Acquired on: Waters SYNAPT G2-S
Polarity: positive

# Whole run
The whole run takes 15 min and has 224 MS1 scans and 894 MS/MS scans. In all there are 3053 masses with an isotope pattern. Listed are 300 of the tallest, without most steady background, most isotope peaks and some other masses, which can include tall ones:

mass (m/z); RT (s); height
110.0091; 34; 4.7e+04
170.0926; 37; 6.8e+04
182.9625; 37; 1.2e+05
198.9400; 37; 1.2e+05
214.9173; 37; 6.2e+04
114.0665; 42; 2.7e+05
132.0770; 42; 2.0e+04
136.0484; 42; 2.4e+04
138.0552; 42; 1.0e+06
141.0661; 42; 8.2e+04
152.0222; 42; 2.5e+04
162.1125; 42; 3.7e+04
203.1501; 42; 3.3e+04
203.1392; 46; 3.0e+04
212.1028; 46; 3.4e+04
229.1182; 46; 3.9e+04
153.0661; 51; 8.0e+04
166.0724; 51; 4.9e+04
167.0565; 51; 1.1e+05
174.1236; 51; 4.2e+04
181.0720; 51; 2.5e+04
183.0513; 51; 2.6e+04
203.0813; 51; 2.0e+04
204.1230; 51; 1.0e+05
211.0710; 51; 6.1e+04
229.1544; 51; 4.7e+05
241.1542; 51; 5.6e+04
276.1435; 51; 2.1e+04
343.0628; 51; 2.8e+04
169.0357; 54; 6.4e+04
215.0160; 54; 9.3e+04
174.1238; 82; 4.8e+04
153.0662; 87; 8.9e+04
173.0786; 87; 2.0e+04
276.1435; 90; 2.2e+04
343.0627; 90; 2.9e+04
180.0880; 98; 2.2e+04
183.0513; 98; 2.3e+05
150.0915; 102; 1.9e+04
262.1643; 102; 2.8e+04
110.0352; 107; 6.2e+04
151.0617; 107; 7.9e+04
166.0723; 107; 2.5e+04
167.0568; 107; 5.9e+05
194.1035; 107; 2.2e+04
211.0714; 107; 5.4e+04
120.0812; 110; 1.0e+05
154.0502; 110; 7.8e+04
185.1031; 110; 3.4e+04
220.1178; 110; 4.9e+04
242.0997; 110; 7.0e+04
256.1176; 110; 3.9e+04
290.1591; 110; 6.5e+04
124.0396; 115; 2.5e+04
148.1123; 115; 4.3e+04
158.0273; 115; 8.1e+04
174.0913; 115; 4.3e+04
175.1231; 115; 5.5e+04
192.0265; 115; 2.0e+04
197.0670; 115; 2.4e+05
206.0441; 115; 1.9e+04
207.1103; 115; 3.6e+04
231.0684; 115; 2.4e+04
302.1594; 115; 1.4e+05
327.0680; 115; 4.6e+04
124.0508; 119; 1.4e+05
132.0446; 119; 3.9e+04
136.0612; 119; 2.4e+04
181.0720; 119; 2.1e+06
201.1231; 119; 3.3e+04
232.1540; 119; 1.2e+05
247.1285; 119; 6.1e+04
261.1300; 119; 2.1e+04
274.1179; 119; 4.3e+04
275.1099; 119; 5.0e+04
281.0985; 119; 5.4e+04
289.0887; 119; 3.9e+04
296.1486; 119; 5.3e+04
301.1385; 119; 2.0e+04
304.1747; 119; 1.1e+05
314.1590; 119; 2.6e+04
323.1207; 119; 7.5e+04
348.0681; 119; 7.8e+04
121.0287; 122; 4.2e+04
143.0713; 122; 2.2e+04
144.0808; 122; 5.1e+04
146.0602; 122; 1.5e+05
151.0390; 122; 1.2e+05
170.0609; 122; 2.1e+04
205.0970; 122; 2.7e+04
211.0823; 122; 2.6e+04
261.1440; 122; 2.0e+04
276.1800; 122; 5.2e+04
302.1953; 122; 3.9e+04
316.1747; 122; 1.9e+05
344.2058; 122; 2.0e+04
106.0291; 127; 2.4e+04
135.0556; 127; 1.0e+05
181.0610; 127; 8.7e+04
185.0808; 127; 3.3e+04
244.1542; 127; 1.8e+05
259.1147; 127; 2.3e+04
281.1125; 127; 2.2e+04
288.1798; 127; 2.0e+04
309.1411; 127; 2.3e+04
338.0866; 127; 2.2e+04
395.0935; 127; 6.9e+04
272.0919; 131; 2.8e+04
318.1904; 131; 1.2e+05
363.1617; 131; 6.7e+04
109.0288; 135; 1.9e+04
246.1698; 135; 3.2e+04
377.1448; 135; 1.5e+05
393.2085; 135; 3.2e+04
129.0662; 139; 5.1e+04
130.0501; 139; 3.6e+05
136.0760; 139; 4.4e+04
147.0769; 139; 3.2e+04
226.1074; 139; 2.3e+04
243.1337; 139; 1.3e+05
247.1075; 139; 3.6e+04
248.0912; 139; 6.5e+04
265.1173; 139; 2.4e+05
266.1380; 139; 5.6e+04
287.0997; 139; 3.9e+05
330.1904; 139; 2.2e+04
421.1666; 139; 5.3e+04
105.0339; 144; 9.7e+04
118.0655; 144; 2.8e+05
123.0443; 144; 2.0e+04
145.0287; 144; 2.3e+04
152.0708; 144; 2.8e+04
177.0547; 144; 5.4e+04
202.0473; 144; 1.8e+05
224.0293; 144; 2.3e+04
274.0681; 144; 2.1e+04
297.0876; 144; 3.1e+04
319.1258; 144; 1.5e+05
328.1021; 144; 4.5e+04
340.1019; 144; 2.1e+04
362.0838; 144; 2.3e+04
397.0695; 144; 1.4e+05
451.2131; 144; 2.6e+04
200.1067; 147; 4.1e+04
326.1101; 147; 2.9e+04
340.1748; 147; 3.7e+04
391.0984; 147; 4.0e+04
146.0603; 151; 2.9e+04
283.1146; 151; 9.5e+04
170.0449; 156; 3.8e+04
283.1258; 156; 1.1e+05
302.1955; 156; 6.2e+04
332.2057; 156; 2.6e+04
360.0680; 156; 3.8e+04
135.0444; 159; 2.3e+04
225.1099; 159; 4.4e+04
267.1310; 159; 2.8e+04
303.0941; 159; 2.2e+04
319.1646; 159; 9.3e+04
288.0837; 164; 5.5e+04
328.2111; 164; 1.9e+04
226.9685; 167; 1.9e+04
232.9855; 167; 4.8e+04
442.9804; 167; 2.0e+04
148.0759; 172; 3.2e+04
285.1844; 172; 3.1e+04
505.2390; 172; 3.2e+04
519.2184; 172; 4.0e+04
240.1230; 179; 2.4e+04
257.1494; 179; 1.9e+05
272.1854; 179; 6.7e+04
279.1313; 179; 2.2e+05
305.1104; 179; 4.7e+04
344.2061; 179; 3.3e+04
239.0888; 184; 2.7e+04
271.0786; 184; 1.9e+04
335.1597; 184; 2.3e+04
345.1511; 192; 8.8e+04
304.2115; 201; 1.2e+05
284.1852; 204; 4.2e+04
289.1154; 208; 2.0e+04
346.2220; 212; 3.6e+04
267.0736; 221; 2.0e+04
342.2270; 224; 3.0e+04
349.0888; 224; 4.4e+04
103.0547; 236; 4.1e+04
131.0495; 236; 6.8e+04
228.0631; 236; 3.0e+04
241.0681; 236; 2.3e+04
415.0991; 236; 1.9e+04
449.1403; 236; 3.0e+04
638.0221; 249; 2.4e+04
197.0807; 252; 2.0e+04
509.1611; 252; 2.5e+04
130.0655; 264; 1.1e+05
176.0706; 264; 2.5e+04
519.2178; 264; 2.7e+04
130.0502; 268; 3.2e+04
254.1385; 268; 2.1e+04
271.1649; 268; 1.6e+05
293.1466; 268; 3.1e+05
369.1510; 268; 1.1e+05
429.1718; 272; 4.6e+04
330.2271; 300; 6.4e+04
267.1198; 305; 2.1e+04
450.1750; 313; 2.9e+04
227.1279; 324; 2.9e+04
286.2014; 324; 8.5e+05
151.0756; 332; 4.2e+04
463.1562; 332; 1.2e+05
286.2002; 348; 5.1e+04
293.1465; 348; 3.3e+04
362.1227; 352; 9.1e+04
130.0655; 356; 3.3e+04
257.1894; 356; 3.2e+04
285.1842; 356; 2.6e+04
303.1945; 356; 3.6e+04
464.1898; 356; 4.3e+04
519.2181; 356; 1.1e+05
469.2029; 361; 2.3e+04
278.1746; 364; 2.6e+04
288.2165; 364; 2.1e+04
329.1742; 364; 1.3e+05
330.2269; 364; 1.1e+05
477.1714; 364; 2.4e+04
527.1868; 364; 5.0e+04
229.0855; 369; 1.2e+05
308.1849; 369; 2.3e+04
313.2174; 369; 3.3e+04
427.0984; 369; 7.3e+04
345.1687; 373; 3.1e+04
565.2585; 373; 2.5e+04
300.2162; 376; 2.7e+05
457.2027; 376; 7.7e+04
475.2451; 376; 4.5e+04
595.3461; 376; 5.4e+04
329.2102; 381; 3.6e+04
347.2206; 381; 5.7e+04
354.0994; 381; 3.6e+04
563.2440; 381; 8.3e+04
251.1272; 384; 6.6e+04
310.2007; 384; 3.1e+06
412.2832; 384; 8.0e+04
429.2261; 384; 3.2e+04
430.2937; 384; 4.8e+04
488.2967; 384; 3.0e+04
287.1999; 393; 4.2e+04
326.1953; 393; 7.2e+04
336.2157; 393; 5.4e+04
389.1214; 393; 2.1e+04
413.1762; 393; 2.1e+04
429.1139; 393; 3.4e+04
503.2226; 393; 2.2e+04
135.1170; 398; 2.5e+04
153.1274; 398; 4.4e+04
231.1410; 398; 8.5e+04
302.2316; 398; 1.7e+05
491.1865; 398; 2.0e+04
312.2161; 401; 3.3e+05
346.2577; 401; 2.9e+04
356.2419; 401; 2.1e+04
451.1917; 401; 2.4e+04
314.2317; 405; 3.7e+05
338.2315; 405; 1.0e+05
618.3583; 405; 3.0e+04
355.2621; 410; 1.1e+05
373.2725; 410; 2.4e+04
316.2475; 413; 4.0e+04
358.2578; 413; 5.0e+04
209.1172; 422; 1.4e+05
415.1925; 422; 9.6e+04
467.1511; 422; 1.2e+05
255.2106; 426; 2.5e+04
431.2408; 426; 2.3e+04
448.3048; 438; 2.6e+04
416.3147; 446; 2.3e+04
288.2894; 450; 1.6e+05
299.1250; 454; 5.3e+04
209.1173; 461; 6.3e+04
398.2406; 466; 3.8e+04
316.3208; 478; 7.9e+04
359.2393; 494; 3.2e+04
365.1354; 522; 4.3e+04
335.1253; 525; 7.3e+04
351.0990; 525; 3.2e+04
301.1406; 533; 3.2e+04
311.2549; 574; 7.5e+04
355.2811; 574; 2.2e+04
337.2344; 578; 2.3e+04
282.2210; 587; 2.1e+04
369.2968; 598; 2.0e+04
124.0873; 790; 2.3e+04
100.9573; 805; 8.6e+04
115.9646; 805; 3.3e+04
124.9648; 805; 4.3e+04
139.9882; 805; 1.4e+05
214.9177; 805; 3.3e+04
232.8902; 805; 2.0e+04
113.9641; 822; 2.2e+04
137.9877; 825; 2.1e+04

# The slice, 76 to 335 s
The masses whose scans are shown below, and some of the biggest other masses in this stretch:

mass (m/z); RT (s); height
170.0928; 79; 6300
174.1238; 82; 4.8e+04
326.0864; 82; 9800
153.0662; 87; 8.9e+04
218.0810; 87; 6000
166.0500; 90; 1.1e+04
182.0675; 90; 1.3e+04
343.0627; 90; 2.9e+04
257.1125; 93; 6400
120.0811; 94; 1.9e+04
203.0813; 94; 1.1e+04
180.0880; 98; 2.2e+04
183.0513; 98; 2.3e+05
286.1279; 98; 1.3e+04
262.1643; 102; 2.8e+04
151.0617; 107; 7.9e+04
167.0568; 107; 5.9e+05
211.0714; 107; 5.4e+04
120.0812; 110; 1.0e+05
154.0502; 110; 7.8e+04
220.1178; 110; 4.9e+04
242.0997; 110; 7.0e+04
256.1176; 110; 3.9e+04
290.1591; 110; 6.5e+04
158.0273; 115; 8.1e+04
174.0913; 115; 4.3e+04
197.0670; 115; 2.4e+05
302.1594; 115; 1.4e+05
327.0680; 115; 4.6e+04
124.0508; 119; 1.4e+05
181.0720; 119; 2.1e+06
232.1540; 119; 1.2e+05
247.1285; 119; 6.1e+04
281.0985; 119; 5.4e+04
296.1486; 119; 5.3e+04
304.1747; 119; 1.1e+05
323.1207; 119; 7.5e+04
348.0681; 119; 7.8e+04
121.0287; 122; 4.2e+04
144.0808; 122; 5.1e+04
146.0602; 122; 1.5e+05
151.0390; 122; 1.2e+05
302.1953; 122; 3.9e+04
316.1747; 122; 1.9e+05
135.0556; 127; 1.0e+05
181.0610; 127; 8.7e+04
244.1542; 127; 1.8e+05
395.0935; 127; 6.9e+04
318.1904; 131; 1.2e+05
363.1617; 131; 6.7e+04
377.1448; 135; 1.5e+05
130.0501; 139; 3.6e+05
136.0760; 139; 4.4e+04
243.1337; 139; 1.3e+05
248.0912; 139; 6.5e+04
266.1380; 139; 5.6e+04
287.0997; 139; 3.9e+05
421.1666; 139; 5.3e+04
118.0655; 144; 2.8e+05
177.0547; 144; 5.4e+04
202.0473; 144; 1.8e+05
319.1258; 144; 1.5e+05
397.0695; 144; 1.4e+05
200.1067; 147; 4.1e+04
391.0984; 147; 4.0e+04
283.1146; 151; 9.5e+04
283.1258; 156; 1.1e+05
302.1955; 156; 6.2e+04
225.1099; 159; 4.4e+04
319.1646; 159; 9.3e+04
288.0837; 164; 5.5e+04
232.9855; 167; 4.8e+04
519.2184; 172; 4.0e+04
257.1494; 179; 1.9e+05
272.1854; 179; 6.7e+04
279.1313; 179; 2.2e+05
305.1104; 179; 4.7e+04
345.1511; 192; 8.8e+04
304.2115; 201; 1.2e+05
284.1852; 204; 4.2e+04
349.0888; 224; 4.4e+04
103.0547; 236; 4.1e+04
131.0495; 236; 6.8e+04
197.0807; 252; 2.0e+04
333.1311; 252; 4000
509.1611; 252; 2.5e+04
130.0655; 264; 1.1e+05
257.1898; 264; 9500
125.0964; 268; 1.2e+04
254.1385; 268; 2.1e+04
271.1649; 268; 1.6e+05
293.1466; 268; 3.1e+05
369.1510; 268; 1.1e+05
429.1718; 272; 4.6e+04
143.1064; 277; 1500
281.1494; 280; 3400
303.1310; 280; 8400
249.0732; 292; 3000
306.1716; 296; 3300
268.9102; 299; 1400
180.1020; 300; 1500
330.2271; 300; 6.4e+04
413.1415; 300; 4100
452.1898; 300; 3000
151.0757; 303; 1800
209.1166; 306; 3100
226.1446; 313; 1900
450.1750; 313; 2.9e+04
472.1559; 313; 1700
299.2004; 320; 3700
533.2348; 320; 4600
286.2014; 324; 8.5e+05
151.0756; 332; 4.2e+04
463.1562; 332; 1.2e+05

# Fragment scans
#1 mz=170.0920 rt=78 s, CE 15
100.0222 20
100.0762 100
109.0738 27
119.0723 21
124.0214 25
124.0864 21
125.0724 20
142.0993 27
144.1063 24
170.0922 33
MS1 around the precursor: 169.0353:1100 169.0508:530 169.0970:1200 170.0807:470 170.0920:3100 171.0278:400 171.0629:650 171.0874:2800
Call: Tentative composition C7H12N3O2+.

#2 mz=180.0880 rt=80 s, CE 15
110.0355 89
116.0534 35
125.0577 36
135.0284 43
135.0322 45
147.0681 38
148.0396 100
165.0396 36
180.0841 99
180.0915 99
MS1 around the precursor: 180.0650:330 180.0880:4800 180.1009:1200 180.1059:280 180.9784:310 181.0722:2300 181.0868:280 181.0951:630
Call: Tentative composition C7H10N5O+. A better scan would help confirm this. Some main peaks are unassigned, so the spectrum may be mixed.

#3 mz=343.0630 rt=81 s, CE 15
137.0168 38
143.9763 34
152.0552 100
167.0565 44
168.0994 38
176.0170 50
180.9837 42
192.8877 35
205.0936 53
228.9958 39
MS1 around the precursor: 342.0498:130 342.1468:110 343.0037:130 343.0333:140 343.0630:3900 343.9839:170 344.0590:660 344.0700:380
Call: Candidate ion formulas, none certain: C12H16N4O4PS+ 0.10. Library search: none.

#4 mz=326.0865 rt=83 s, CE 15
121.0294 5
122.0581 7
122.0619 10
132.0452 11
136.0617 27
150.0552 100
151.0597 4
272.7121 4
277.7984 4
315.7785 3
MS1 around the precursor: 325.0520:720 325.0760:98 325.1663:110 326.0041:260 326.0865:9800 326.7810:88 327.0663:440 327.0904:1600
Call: Tentative composition C14H16NO8+.
Peak formulas, by exact mass:
  150.0552 C8H8NO2+
  136.0617 C4H10NO4+
  132.0452 C8H6NO+
  121.0294 C7H5O2+

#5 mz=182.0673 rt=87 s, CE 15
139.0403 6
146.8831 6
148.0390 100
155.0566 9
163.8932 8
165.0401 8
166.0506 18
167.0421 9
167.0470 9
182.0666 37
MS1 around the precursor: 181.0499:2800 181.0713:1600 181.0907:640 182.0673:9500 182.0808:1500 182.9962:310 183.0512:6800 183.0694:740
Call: Likely formula C6H7N5O2 ([M+H]+, ion C6H8N5O2+). A better scan would help confirm this.
Peak formulas, by exact mass:
  182.0666 C6H8N5O2+ precursor
  165.0401 C6H5N4O2+ (loss of NH3)
  155.0566 C5H7N4O2+ (loss of HCN)

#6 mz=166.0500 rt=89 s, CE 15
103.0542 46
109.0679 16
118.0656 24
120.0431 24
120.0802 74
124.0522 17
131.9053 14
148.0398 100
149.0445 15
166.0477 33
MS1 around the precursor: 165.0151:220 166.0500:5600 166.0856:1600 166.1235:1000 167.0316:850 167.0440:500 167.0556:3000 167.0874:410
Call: Losses from the precursor: H2O to 148.0398. Small ions: 118.0656 C8H8N+, 103.0542 C8H7+. No confident formula. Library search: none.

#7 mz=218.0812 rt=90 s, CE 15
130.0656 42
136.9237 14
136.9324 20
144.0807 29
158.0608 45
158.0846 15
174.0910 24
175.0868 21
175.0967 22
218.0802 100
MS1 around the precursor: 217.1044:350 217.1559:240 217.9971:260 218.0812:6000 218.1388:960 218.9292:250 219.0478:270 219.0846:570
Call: Tentative composition C12H12NO3+.

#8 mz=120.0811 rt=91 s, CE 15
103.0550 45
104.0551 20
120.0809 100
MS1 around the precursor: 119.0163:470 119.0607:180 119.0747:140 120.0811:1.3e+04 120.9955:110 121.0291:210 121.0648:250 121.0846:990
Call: Tentative composition C8H10N+.
Peak formulas, by exact mass:
  120.0809 C8H10N+ precursor
  103.0550 C8H7+ (loss of NH3)

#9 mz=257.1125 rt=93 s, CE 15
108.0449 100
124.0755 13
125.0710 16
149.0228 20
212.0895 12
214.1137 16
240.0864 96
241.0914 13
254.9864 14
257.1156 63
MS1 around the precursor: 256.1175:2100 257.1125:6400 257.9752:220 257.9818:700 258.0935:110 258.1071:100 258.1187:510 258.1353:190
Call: Tentative composition C11H17N2O5+. A better scan would help confirm this.
Chance of each structure for C11H16N2O5 [M+H]+:
  1-(beta-Ribofuranosyl)-1,4-dihydronicotinamide, NC(=O)C1=CN(C2OC(CO)C(O)C2O)C=CC1 (0.31)
  NC(=O)C1=CN(C2OC(CO)C(O)C2O)CC=C1 (0.05)
  NC(=O)C1=CC=CN(C2OC(CO)C(O)C2O)C1 (0.04)
  not listed (0.60)
Peak formulas, by exact mass:
  257.1156 C11H17N2O5+ precursor
  240.0864 C11H14NO5+ (loss of NH3)
  149.0228 C8H5O3+
  125.0710 C6H9N2O+
  124.0755 C7H10NO+
  108.0449 C6H6NO+

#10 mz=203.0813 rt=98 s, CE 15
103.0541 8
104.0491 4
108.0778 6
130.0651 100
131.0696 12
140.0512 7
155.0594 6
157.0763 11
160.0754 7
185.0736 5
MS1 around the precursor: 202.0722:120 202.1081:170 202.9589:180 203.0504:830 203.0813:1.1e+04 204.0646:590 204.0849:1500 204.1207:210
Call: Likely formula C11H10N2O2 ([M+H]+, ion C11H11N2O2+). A better scan would help confirm this.
Peak formulas, by exact mass:
  160.0754 C10H10NO+ (loss of HNCO)
  157.0763 C10H9N2+ (loss of CH2O2)
  155.0594 C10H7N2+ (loss of CH4O2)
  130.0651 C9H8N+ (loss of C2H3NO2)
  104.0491 C7H6N+ (loss of C4H5NO2)
  103.0541 C8H7+

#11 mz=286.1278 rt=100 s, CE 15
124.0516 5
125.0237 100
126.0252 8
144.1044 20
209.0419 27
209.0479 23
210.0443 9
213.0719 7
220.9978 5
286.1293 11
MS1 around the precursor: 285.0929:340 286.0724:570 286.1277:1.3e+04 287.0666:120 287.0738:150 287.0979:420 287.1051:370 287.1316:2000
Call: Candidate ion formulas, none certain: C13H20NO6+ 0.16. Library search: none.

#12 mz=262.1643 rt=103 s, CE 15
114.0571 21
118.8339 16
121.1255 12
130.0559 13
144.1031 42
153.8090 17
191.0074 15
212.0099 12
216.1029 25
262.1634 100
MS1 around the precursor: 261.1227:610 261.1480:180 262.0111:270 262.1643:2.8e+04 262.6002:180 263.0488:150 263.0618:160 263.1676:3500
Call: Small ions: 144.1031 C7H14NO2+. No confident formula. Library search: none.

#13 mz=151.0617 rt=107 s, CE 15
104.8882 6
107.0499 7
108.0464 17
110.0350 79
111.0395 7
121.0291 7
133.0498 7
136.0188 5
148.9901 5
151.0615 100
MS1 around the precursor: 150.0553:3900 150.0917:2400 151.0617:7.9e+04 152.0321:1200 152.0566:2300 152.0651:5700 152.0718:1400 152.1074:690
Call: Tentative composition C6H7N4O+.
Chance of each structure for C6H6N4O [M+H]+:
  1-Methylhypoxanthine, Cn1cnc2nc[nH]c2c1=O (0.28)
  8-methyl-1,5-dihydropurin-6-one, CC1=NC2C(=O)NC=NC2=N1 (0.04)
  not listed (0.68)
Peak formulas, by exact mass:
  151.0615 C6H7N4O+ precursor
  133.0498 C6H5N4+ (loss of H2O)
  110.0350 C4H4N3O+ (loss of C2H3N)

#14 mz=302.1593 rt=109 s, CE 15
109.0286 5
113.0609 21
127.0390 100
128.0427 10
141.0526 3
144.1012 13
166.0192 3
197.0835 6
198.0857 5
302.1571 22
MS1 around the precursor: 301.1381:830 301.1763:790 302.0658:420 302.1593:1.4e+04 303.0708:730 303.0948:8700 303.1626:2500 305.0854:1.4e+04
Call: Tentative composition C14H24NO6+. A better scan would help confirm this.
Peak formulas, by exact mass:
  302.1571 C14H24NO6+ precursor
  144.1012 C7H14NO2+
  127.0390 C6H7O3+
  113.0609 C6H9O2+
  109.0286 C6H5O2+

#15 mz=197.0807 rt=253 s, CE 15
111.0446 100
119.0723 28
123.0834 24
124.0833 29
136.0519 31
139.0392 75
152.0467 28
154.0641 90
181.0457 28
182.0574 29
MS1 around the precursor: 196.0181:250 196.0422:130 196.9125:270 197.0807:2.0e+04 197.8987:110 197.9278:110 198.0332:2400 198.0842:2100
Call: Ion formula C10H13O4+; adduct and structure open.
Chance of each structure for C10H12O4 [M+H]+:
  p-Benzoquinone, 2,5-dimethoxy-3,6-dimethyl-, COC1=C(C)C(=O)C(OC)=C(C)C1=O (0.10)
  Aurantiogliocladin, COC1=C(OC)C(=O)C(C)=C(C)C1=O (0.07)
  4,5-dimethoxy-3,6-dimethylcyclohexa-3,5-diene-1,2-dione, COC1=C(C)C(=O)C(=O)C(C)=C1OC (0.07)
  not listed (0.76)
Peak formulas, by exact mass:
  139.0392 C7H7O3+ (loss of C3H6O)
  111.0446 C6H7O2+ (loss of C4H6O2)

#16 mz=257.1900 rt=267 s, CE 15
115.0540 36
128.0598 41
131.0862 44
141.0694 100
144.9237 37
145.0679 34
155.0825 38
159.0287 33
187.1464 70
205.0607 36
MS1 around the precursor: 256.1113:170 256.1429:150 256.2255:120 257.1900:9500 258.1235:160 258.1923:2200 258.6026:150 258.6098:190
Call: Small ions: 131.0862 C10H11+. No confident formula. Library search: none.

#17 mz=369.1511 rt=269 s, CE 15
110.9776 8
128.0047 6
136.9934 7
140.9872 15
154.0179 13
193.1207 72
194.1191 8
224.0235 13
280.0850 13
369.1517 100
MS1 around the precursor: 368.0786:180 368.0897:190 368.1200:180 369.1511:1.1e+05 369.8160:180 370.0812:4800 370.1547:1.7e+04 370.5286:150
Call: Tentative composition C16H26NaO8+. A better scan would help confirm this.
Peak formulas, by exact mass:
  369.1517 C16H26NaO8+ precursor
  193.1207 C10H18NaO2+

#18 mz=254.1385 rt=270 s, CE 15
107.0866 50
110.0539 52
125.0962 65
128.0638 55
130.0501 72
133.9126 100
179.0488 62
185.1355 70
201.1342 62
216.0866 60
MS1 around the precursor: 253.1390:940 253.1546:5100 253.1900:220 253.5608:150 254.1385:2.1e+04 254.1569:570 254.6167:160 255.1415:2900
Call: Ion formula C13H20NO4+; adduct and structure open. Another ion of the same compound would help confirm this. Some main peaks are unassigned, so the spectrum may be mixed.

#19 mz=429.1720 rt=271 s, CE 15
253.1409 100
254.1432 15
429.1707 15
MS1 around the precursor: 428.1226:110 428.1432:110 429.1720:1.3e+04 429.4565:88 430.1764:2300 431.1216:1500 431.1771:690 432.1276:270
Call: Ion formula C18H30NaO10+; adduct and structure open.
Peak formulas, by exact mass:
  429.1707 C18H30NaO10+ precursor
  253.1409 C12H22NaO4+

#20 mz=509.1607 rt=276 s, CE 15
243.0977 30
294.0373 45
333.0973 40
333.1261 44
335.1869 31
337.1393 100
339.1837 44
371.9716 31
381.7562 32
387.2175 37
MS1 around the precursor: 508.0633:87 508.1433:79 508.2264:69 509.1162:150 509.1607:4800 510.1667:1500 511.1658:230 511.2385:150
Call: Tentative composition C22H30NaO12+. A better scan would help confirm this.

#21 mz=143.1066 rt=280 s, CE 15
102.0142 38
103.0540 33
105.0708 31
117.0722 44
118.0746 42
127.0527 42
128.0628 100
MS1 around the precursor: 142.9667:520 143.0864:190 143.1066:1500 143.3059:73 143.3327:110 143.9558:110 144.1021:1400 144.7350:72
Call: Tentative composition C8H15O2+. Some main peaks are unassigned, so the spectrum may be mixed. The spectrum may be mixed.

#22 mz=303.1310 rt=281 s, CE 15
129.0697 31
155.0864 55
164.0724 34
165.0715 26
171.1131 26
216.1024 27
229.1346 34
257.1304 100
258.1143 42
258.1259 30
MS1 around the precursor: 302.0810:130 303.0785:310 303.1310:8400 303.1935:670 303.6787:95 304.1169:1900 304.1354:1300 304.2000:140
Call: Ion formula C14H20N2NaO4+; adduct and structure open. Another ion of the same compound would help confirm this.

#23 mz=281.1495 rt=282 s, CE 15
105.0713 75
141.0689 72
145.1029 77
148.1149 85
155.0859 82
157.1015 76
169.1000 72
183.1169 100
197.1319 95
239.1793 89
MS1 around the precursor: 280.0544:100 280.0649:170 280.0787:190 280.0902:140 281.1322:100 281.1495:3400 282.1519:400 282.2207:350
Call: Likely formula C14H20N2O4 ([M+H]+, ion C14H21N2O4+). A better scan would help confirm this.
Chance of each structure for C14H20N2O4 [M+H]+:
  CC(=O)NC1C=CC(CCC(NC(C)=O)C(=O)O)C=C1 (0.09)
  CC(=O)NC(CCCCn1cccc1C(C)=O)C(=O)O (in silico) (0.04)
  not listed (0.87)
Peak formulas, by exact mass:
  169.1000 C13H13+
  157.1015 C12H13+
  155.0859 C12H11+
  141.0689 C11H9+
  105.0713 C8H9+

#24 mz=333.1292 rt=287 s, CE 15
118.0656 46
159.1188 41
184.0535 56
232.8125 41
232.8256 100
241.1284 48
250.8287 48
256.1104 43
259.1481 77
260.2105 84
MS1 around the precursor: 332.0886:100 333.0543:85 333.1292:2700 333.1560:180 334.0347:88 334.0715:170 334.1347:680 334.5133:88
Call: Tentative composition C16H22NaO6+. Another ion of the same compound would help confirm this. Some main peaks are unassigned, so the spectrum may be mixed.

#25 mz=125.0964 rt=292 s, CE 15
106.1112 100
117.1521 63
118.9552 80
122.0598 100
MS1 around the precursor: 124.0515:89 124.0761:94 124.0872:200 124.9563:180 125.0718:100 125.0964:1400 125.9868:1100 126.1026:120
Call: This mass peaks at the same time as that of scan 18, whose fragments include this mass, so it may be a piece formed before the scan. Without that clue: Tentative composition C8H13O+. Some main peaks are unassigned, so the spectrum may be mixed. The spectrum may be mixed.

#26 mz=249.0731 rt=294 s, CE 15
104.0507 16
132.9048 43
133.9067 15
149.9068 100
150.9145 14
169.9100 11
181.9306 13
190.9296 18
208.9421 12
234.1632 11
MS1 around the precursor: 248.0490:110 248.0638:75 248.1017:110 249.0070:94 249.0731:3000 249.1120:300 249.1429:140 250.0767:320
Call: No confident formula. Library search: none.

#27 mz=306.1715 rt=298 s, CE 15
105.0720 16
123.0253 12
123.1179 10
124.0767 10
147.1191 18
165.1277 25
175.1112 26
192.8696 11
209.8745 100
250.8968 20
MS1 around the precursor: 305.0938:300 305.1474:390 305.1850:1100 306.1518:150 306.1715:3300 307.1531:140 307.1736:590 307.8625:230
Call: Tentative composition C17H24NO4+. A better scan would help confirm this. Some main peaks are unassigned, so the spectrum may be mixed.

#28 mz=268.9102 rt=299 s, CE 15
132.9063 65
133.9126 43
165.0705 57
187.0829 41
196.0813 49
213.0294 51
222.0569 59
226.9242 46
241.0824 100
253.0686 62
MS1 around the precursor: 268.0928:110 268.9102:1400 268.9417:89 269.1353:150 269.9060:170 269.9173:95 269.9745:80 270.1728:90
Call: No confident formula. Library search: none. The spectrum may be mixed.

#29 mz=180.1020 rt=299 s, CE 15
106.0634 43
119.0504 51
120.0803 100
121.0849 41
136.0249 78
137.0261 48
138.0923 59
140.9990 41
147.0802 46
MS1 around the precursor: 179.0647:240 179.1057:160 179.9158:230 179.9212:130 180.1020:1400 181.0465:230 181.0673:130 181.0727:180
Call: Tentative composition C10H14NO2+. The spectrum may be mixed.

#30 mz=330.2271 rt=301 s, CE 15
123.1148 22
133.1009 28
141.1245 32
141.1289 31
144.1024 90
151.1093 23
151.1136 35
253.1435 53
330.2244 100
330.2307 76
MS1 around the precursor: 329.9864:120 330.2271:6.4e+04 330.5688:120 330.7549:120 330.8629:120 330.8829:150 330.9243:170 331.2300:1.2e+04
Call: Tentative composition C17H32NO5+.
Peak formulas, by exact mass:
  330.2307 C17H32NO5+ precursor
  330.2244 C17H32NO5+ precursor
  253.1435 C14H21O4+
  144.1024 C7H14NO2+
  141.1289 C9H17O+
  133.1009 C10H13+

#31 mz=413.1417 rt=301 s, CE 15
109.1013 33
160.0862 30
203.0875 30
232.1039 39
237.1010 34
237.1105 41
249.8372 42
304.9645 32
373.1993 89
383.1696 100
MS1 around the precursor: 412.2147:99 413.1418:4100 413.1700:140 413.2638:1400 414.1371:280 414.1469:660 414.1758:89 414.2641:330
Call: Losses from the precursor: C6H8O6 to 237.1105. Small ions: 109.1013 C8H13+. No confident formula. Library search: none.

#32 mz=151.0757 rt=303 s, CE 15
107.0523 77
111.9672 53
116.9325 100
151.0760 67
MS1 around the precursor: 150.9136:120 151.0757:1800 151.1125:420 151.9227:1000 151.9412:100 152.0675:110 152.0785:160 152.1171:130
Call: Ion formula C9H11O2+; adduct and structure open. A better scan would help confirm this. Some main peaks are unassigned, so the spectrum may be mixed.

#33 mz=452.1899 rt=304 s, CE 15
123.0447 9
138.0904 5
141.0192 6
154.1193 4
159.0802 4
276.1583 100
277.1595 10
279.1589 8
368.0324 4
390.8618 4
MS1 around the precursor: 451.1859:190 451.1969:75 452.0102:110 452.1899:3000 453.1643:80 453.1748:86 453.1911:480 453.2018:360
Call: Likely formula C22H29NO9 ([M+H]+, ion C22H30NO9+). Class: Organooxygen compounds.
Chance of each structure for C22H29NO9 [M+H]+:
  O=C(O)C1OC(Oc2cc(CCC=CC(=O)N3CCCCC3)ccc2O)C(O)C(O)C1O (in silico) (0.08)
  O=C(O)C1OC(Oc2ccc(CCC=CC(=O)N3CCCCC3)cc2O)C(O)C(O)C1O (in silico) (0.03)
  not listed (0.89)
Peak formulas, by exact mass:
  279.1589 C16H23O4+
  276.1583 C16H22NO3+
  159.0802 C11H11O+
  141.0192 C6H5O4+
  138.0904 C8H12NO+
  123.0447 C7H7O2+

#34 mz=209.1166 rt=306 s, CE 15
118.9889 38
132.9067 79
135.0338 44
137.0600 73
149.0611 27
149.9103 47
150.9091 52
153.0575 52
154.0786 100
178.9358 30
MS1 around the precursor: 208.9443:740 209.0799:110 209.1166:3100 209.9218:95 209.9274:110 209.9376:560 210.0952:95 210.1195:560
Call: Tentative composition C12H17O3+. A better scan would help confirm this. Some main peaks are unassigned, so the spectrum may be mixed.

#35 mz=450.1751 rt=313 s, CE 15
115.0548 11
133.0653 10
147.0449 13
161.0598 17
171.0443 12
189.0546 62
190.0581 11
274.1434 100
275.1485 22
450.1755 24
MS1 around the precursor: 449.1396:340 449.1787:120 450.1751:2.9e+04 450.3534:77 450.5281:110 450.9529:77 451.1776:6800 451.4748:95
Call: Likely formula C22H27NO9 ([M+H]+, ion C22H28NO9+). Class: Organooxygen compounds.
Chance of each structure for C22H27NO9 [M+H]+:
  O=C(O)C1OC(Oc2cc(C=CC=CC(=O)N3CCCCC3)ccc2O)C(O)C(O)C1O (0.17)
  O=C(O)C1OC(Oc2ccc(C=CC=CC(=O)N3CCCCC3)cc2O)C(O)C(O)C1O (in silico) (0.06)
  not listed (0.77)
Peak formulas, by exact mass:
  450.1755 C22H28NO9+ precursor
  274.1434 C16H20NO3+
  189.0546 C11H9O3+
  171.0443 C11H7O2+
  161.0598 C10H9O2+
  147.0449 C9H7O2+
  133.0653 C9H9O+
  115.0548 C9H7+

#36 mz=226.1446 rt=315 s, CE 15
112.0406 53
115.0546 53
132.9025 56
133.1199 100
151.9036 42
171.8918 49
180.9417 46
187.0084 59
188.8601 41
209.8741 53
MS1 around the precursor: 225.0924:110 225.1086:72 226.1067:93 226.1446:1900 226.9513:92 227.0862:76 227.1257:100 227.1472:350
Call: Tentative composition C12H20NO3+. A better scan would help confirm this. Some main peaks are unassigned, so the spectrum may be mixed.

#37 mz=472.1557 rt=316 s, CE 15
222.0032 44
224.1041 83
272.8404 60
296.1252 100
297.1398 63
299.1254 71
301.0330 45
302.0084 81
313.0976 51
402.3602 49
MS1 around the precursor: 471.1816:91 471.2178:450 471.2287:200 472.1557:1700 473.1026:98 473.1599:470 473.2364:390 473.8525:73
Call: Comes out with scan 35, and together they fit one molecule, C22H27NO9, as [M+H]+ there and [M+Na]+ here. The ion is then C22H27NNaO9+.
Peak formulas, by exact mass:
  299.1254 C16H20NaO4+
  296.1252 C16H19NNaO3+
  224.1041 C13H15NNaO+

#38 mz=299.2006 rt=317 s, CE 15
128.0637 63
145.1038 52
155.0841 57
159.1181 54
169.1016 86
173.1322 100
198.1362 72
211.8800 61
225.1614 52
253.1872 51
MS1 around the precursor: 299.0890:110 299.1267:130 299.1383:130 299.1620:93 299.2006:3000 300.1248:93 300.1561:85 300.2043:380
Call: Tentative composition C20H27O2+. Some main peaks are unassigned, so the spectrum may be mixed.

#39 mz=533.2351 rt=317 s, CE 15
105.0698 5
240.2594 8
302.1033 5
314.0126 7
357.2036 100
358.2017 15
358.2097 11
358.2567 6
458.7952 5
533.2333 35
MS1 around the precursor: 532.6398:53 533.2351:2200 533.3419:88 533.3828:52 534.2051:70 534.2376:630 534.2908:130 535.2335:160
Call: Tentative composition C26H38NaO10+.
Peak formulas, by exact mass:
  533.2333 C26H38NaO10+ precursor
  357.2036 C20H30NaO4+
  105.0698 C8H9+

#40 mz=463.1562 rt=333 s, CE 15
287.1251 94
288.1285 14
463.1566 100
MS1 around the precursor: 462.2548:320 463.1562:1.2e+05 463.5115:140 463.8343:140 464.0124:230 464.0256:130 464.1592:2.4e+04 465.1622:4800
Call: Likely formula C21H28O10 ([M+Na]+, ion C21H28NaO10+).
Chance of each structure for C21H28O10 [M+Na]+:
  gamma-CEHC glucuronide, Cc1c(OC2OC(C(=O)O)C(O)C(O)C2O)cc2c(c1C)OC(C)(CCC(=O)O)CC2 (0.44)
  not listed (0.56)
Peak formulas, by exact mass:
  463.1566 C21H28NaO10+ precursor
  287.1251 C15H20NaO4+

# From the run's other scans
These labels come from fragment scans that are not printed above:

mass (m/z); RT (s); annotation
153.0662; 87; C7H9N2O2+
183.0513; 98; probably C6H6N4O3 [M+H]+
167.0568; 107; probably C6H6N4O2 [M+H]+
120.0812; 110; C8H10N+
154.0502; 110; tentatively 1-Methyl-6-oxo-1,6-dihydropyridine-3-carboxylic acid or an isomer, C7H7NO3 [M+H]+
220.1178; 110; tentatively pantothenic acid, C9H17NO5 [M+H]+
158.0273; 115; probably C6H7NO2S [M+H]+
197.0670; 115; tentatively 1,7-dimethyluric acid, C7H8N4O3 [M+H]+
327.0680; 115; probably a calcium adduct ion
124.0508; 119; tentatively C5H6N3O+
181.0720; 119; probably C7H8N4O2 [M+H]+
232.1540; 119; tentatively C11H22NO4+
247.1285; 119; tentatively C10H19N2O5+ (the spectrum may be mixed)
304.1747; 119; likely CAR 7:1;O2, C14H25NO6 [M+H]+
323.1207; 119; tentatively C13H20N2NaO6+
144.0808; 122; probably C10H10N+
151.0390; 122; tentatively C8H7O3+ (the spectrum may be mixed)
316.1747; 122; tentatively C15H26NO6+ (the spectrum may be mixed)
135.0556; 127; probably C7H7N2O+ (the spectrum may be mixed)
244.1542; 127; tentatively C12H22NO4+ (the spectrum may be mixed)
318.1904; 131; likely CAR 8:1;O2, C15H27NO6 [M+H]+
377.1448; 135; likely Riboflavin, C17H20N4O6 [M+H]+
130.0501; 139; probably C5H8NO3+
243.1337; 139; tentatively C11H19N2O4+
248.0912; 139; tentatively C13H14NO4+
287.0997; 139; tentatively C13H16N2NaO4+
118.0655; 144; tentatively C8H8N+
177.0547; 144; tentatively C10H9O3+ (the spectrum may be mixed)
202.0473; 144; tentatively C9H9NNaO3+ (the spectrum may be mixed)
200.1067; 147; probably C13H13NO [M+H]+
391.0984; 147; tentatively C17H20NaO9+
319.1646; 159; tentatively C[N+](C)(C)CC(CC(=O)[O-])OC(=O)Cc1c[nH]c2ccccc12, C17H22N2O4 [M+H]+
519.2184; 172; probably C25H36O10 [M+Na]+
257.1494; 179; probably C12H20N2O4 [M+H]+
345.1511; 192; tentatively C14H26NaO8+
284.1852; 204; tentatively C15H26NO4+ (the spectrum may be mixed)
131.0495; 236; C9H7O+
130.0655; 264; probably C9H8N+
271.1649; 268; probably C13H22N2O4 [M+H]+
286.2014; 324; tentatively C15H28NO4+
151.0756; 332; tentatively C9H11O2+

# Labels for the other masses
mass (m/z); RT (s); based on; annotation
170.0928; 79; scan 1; tentatively C7H12N3O2+
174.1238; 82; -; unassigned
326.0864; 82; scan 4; tentatively C14H16NO8+
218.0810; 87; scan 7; tentatively C12H12NO3+
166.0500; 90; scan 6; unassigned
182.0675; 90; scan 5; probably C6H7N5O2 [M+H]+
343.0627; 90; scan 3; unassigned
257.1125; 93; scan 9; tentatively C11H17N2O5+
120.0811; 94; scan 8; tentatively C8H10N+
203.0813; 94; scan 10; probably C11H10N2O2 [M+H]+
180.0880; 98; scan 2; tentatively C7H10N5O+ (the spectrum may be mixed)
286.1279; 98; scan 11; unassigned
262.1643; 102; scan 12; unassigned
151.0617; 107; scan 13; tentatively C6H7N4O+
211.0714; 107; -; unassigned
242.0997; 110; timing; probably [M+Na]+ of the molecule that gives 220.1178 (tentatively pantothenic acid)
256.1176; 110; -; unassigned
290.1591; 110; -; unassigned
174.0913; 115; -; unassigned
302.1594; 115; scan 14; tentatively C14H24NO6+
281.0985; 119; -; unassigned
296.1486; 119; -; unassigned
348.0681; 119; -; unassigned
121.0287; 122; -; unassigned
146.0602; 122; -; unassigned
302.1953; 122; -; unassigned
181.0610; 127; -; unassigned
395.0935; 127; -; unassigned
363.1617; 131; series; likely an ethoxylated polymer, one of a series 44.026 Da apart in neutral mass
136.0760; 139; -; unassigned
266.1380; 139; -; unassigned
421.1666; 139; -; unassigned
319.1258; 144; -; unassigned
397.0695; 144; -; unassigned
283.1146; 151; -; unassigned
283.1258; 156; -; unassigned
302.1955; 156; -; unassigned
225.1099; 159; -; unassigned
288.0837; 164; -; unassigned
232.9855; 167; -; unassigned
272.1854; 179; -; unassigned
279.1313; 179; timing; probably [M+Na]+ of the molecule that gives 257.1494 (C12H20N2O4)
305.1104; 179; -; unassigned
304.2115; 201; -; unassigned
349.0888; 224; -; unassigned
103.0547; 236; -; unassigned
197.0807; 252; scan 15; C10H13O4+
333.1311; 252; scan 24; tentatively C16H22NaO6+ (the spectrum may be mixed)
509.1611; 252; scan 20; tentatively C22H30NaO12+
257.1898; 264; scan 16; unassigned
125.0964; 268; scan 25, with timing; C8H13O+, probably an in-source fragment of the molecule that gives 254.1385 (C13H20NO4+)
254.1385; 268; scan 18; probably C13H20NO4+ (the spectrum may be mixed)
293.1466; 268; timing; probably [M+Na]+ of the molecule that gives 271.1649 (C13H22N2O4)
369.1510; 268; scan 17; tentatively C16H26NaO8+
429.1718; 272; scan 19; C18H30NaO10+
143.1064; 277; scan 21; tentatively C8H15O2+ (the spectrum may be mixed)
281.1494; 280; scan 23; probably C14H20N2O4 [M+H]+
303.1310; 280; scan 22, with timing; probably [M+Na]+ of the molecule that gives 281.1494 (C14H20N2O4)
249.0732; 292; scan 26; unassigned
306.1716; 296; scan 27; tentatively C17H24NO4+ (the spectrum may be mixed)
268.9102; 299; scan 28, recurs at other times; unassigned (perhaps background, or a peak's tail)
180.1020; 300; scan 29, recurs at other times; tentatively C10H14NO2+ (the spectrum may be mixed) (perhaps background, or a peak's tail)
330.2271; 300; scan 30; tentatively C17H32NO5+
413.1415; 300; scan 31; unassigned
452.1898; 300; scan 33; probably C22H29NO9 [M+H]+
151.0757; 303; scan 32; probably C9H11O2+ (the spectrum may be mixed)
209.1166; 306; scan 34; tentatively C12H17O3+ (the spectrum may be mixed)
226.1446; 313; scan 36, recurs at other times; tentatively C12H20NO3+ (the spectrum may be mixed) (perhaps background, or a peak's tail)
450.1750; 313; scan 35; probably C22H27NO9 [M+H]+
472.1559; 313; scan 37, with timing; probably [M+Na]+ of the molecule that gives 450.1750 (C22H27NO9)
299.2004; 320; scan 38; tentatively C20H27O2+ (the spectrum may be mixed)
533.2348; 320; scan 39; tentatively C26H38NaO10+
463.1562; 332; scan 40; probably C21H28O10 [M+Na]+

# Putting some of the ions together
- At 110 s, 2 masses probably come from one molecule, tentatively pantothenic acid (C9H17NO5): 220.1178 [M+H]+ and 242.0997 [M+Na]+.
- At 179 s, 2 masses probably come from one molecule, C12H20N2O4: 257.1494 [M+H]+ and 279.1313 [M+Na]+.
- At 268 s, 2 masses probably come from one molecule, C13H22N2O4: 271.1649 [M+H]+ and 293.1466 [M+Na]+.
- At 280 s, 2 masses probably come from one molecule, C14H20N2O4: 281.1494 [M+H]+ and 303.1310 [M+Na]+.
- At 313 s, 2 masses probably come from one molecule, C22H27NO9: 450.1750 [M+H]+ and 472.1559 [M+Na]+.